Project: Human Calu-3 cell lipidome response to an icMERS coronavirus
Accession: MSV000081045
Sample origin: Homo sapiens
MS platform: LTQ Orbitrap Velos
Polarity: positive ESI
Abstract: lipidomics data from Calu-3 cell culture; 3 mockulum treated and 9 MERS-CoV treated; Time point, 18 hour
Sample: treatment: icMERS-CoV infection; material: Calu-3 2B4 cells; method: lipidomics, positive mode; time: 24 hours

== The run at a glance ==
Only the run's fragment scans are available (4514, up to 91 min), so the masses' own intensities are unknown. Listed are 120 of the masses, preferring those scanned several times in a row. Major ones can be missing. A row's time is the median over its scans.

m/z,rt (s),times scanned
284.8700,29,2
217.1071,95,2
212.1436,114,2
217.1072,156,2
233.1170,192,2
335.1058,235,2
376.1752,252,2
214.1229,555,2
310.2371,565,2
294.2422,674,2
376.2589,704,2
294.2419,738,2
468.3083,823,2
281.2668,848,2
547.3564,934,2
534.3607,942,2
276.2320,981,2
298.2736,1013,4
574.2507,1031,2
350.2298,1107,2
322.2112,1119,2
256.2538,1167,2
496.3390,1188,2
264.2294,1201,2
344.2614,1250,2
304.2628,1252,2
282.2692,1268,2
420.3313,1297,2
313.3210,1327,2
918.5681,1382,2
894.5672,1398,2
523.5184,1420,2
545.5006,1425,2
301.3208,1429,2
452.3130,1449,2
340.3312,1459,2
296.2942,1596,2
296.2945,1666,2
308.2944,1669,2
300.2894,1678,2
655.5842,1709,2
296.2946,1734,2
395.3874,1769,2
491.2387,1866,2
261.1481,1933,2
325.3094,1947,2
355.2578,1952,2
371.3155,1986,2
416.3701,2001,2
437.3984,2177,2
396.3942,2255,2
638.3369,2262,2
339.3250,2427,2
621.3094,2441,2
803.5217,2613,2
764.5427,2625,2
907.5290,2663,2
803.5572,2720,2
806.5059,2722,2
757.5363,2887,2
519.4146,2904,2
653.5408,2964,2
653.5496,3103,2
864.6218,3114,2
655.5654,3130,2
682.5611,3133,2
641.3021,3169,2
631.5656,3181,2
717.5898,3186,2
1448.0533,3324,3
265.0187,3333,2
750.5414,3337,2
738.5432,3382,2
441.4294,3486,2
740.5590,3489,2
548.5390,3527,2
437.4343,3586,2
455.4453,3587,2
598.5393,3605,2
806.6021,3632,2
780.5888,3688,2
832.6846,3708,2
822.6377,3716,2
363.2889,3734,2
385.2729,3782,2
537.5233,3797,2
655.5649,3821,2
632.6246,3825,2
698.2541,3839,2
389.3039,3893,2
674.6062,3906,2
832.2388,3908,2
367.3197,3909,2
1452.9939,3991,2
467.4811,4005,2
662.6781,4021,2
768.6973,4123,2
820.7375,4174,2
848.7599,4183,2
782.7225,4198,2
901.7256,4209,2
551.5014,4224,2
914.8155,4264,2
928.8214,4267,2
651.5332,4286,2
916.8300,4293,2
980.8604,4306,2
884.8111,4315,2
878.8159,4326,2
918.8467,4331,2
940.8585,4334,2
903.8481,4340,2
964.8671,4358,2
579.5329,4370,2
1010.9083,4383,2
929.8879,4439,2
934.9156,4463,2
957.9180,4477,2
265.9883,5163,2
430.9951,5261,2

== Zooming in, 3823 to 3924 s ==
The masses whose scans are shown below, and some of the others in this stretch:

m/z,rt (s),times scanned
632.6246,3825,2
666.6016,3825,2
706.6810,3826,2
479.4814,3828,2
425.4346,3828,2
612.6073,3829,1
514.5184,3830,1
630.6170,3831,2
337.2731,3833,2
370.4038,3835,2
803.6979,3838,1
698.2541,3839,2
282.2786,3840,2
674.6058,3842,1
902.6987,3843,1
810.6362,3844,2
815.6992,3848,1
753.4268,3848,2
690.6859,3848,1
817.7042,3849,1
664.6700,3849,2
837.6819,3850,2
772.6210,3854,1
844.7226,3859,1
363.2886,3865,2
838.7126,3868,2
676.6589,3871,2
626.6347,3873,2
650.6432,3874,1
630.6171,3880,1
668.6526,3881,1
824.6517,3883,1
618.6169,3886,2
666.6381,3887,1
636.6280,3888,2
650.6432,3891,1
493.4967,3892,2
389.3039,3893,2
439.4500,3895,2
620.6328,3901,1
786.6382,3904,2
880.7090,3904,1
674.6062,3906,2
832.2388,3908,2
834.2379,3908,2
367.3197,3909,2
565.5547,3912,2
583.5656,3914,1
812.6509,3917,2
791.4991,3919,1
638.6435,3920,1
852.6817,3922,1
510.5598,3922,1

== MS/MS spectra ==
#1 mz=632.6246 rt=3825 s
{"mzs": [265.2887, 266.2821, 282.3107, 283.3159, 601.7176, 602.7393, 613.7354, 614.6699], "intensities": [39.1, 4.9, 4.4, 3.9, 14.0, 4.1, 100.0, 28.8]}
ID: Ion formula probably C42H80NO2+. The selected precursor is its M+2 isotope peak.

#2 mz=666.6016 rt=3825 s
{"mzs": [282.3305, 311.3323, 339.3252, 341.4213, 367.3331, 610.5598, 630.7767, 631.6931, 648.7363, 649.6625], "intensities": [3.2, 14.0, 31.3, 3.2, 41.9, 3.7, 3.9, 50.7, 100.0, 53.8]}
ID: Ion formula C41H80NO5+; adduct and structure open. This scan alone may not settle the call. Some main peaks are unassigned, so the spectrum may be mixed.

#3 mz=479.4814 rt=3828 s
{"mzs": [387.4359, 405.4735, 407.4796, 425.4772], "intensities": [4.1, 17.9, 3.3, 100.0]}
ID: Ion formula probably C32H63O2+. This scan alone may not settle the call. Some main peaks are unassigned, so the spectrum may be mixed.

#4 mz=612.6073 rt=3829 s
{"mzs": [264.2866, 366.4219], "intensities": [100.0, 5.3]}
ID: Ion formula C42H78NO+; adduct and structure open. This ion alone may not settle the call. Some main peaks are unassigned, so the spectrum may be mixed.

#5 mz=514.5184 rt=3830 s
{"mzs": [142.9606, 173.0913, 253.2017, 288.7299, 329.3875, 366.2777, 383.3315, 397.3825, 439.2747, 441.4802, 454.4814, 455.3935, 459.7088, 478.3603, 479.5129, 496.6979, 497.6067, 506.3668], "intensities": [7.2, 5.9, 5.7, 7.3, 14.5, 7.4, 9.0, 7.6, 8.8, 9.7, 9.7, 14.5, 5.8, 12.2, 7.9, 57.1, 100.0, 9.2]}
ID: Ion formula probably C32H68NO3+. This scan alone may not settle the call.

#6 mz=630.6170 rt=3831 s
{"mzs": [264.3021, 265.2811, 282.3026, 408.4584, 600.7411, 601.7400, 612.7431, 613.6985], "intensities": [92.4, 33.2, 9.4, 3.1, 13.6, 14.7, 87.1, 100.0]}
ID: Ion formula C42H80NO2+; adduct and structure open. This scan alone may not settle the call. Some main peaks are unassigned, so the spectrum may be mixed.

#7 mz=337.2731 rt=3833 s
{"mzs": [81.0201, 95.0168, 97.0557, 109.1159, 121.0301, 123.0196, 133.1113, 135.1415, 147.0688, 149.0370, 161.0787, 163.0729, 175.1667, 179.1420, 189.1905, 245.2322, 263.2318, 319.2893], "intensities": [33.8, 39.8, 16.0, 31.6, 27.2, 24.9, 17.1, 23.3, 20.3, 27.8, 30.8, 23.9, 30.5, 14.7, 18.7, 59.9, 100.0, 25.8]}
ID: Ion formula probably C21H37O3+.

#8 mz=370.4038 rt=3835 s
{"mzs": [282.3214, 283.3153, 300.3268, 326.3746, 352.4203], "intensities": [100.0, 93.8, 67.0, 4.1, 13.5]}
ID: Ion formula C24H52NO+; adduct and structure open. This scan alone may not settle the call.

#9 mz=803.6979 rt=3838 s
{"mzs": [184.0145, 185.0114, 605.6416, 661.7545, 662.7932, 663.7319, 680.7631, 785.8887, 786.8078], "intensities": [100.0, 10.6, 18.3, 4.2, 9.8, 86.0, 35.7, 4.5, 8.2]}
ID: Ion formula probably C46H96N2O6P+. This scan alone may not settle the call.

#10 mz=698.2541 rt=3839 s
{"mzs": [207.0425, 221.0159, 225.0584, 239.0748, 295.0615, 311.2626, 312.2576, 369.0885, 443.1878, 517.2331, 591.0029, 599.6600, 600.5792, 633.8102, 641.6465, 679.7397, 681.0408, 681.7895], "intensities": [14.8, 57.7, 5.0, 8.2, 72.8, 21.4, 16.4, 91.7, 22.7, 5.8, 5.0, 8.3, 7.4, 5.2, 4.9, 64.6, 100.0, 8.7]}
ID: Reads as siloxane background ion. This scan alone may not settle the call. Estimated probability 0.93.

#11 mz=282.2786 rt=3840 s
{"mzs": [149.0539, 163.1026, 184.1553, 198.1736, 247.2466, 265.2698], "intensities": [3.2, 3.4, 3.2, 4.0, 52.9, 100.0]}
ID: Ion formula probably C18H36NO+. This scan alone may not settle the call. Some main peaks are unassigned, so the spectrum may be mixed.

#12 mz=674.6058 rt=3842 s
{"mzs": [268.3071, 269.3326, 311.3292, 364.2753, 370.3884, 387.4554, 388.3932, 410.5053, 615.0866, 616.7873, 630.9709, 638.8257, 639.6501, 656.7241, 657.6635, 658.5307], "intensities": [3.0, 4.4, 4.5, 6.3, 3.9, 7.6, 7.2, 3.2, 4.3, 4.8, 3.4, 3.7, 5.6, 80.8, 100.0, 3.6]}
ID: Ion formula probably C43H80NO4+. This scan alone may not settle the call.

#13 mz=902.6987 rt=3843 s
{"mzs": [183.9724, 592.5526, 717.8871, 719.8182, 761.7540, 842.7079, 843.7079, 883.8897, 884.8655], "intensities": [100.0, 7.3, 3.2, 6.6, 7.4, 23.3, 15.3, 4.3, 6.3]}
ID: Ion formula probably C52H98NNaO7P+. This ion alone may not settle the call.

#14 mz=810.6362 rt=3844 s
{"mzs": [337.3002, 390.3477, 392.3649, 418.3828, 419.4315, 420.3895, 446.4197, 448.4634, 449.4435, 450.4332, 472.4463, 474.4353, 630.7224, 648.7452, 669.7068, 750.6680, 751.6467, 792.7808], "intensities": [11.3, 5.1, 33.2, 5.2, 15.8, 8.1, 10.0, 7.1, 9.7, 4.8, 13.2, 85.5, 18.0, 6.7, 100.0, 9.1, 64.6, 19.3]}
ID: Ion formula probably C47H89NO7P+.

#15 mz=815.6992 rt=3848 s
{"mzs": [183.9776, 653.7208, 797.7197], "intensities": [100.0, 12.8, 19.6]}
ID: Ion formula probably C47H96N2O6P+. Some main peaks are unassigned, so the spectrum may be mixed.

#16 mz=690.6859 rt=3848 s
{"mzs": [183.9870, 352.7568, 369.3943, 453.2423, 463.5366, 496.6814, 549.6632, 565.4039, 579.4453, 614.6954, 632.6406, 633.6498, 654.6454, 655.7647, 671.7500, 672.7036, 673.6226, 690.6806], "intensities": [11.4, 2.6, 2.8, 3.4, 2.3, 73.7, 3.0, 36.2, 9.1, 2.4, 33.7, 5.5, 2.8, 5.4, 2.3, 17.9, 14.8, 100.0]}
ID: Reads as inorganic or metal-containing ion. Estimated probability 0.65.

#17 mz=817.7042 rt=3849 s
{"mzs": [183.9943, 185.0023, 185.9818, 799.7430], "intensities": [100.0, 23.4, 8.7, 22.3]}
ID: Ion formula probably C47H96N2O6P+. The selected precursor is its M+2 isotope peak.

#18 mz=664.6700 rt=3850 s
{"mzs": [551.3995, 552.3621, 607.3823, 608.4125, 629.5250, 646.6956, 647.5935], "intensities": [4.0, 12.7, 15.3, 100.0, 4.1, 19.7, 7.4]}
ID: Reads as inorganic or metal-containing ion. This scan alone may not settle the call. Estimated probability 0.78.

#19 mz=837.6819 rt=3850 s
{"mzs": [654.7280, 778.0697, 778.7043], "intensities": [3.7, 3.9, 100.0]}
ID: Ion formula probably C47H95N2NaO6P+. This ion alone may not settle the call.

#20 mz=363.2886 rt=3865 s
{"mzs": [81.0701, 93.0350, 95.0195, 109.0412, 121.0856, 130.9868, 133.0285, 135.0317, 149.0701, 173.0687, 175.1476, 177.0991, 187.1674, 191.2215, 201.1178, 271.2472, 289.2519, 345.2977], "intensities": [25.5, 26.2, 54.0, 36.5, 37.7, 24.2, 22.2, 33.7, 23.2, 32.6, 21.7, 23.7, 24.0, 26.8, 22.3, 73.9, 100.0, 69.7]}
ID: Ion formula probably C23H39O3+.

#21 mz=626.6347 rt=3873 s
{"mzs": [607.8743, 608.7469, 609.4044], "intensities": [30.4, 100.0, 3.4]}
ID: Reads as inorganic or metal-containing ion. Estimated probability 0.65.

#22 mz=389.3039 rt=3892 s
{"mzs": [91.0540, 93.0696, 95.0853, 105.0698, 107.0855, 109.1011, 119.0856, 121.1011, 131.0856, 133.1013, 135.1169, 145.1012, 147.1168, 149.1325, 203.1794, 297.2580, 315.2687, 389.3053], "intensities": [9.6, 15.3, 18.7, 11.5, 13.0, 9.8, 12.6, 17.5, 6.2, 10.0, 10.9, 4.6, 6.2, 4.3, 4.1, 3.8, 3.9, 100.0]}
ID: Ion formula C25H41O3+; adduct and structure open. Estimated probability 1.00.
Annotated peaks:
m/z 91.0540 C7H7+
m/z 93.0696 C7H9+
m/z 95.0853 C7H11+
m/z 105.0698 C8H9+
m/z 107.0855 C8H11+
m/z 109.1011 C8H13+
m/z 119.0856 C9H11+
m/z 121.1011 C9H13+
m/z 131.0856 C10H11+
m/z 133.1013 C10H13+
m/z 135.1169 C10H15+
m/z 145.1012 C11H13+
m/z 147.1168 C11H15+
m/z 149.1325 C11H17+
m/z 203.1794 C15H23+
m/z 297.2580 C22H33+ (C3H8O3 lost)
m/z 315.2687 C22H35O+ (C3H6O2 lost)
m/z 389.3053 C25H41O3+ precursor

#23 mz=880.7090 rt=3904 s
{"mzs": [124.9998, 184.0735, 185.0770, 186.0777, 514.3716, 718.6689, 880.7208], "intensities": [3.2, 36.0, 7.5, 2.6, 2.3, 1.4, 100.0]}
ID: ether phosphatidylcholine; PC O-44:4; C52H98NO7P; [M+H]+.
Annotated peaks:
m/z 124.9998 C2H6O4P+
m/z 184.0735 C5H15NO4P+
m/z 880.7208 C52H99NO7P+ precursor

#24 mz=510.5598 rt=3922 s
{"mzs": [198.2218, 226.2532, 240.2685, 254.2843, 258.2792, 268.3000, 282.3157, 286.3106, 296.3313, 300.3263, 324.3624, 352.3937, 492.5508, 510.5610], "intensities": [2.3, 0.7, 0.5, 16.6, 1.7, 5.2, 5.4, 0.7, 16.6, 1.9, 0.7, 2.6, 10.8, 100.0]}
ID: Likely formula C34H71NO ([M+H]+, ion C34H72NO+). Estimated probability 0.96. Likely class: Organonitrogen compounds.
Annotated peaks:
m/z 198.2218 C13H28N+
m/z 254.2843 C17H36N+
m/z 258.2792 C16H36NO+
m/z 268.3000 C18H38N+
m/z 282.3157 C19H40N+
m/z 286.3106 C18H40NO+
m/z 296.3313 C20H42N+
m/z 300.3263 C19H42NO+
m/z 324.3624 C22H46N+
m/z 352.3937 C24H50N+
m/z 492.5508 C34H70N+ (H2O lost)
m/z 510.5610 C34H72NO+ precursor

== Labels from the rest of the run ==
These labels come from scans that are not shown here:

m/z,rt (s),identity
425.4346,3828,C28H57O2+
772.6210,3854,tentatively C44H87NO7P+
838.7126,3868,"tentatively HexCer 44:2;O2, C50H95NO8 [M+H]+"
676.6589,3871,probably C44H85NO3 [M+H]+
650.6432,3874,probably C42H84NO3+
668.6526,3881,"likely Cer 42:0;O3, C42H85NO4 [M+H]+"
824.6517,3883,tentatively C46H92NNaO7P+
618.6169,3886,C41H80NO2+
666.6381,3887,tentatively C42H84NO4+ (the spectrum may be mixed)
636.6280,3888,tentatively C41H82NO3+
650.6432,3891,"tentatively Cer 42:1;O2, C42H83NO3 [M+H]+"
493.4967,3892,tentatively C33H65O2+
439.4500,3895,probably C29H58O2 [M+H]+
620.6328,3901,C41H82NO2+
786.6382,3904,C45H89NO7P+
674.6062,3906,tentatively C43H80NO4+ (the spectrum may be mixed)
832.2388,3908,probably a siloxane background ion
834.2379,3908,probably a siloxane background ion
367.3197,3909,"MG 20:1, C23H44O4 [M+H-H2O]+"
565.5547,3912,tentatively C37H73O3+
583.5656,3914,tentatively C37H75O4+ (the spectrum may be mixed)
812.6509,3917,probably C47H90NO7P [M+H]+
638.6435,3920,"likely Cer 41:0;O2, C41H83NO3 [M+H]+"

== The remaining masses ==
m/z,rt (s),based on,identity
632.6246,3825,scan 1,perhaps an isotope peak of C42H80NO2+
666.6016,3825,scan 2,probably C41H80NO5+ (the spectrum may be mixed)
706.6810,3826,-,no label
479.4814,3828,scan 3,tentatively C32H63O2+ (the spectrum may be mixed)
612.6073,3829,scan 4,probably C42H78NO+ (the spectrum may be mixed)
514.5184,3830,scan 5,tentatively C32H68NO3+
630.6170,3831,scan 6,probably C42H80NO2+ (the spectrum may be mixed)
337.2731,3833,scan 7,tentatively C21H37O3+
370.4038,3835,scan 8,probably C24H52NO+
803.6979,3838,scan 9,tentatively C46H96N2O6P+
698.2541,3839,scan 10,probably a siloxane background ion
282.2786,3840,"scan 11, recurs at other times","tentatively C18H36NO+ (the spectrum may be mixed) (perhaps background, or a peak's tail)"
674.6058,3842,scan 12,tentatively C43H80NO4+
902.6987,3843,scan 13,tentatively C52H98NNaO7P+
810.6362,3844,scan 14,tentatively C47H89NO7P+
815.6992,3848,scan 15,tentatively C47H96N2O6P+ (the spectrum may be mixed)
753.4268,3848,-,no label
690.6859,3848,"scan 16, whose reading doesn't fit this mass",no label
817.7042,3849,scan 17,perhaps an isotope peak of C47H96N2O6P+
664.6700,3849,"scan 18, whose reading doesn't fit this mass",no label
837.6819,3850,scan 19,tentatively C47H95N2NaO6P+
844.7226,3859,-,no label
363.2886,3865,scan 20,tentatively C23H39O3+
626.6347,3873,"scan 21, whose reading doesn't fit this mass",no label
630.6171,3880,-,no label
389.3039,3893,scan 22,C25H41O3+
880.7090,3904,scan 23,"PC O-44:4, C52H98NO7P [M+H]+"
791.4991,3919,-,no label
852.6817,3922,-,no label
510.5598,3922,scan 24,probably C34H71NO [M+H]+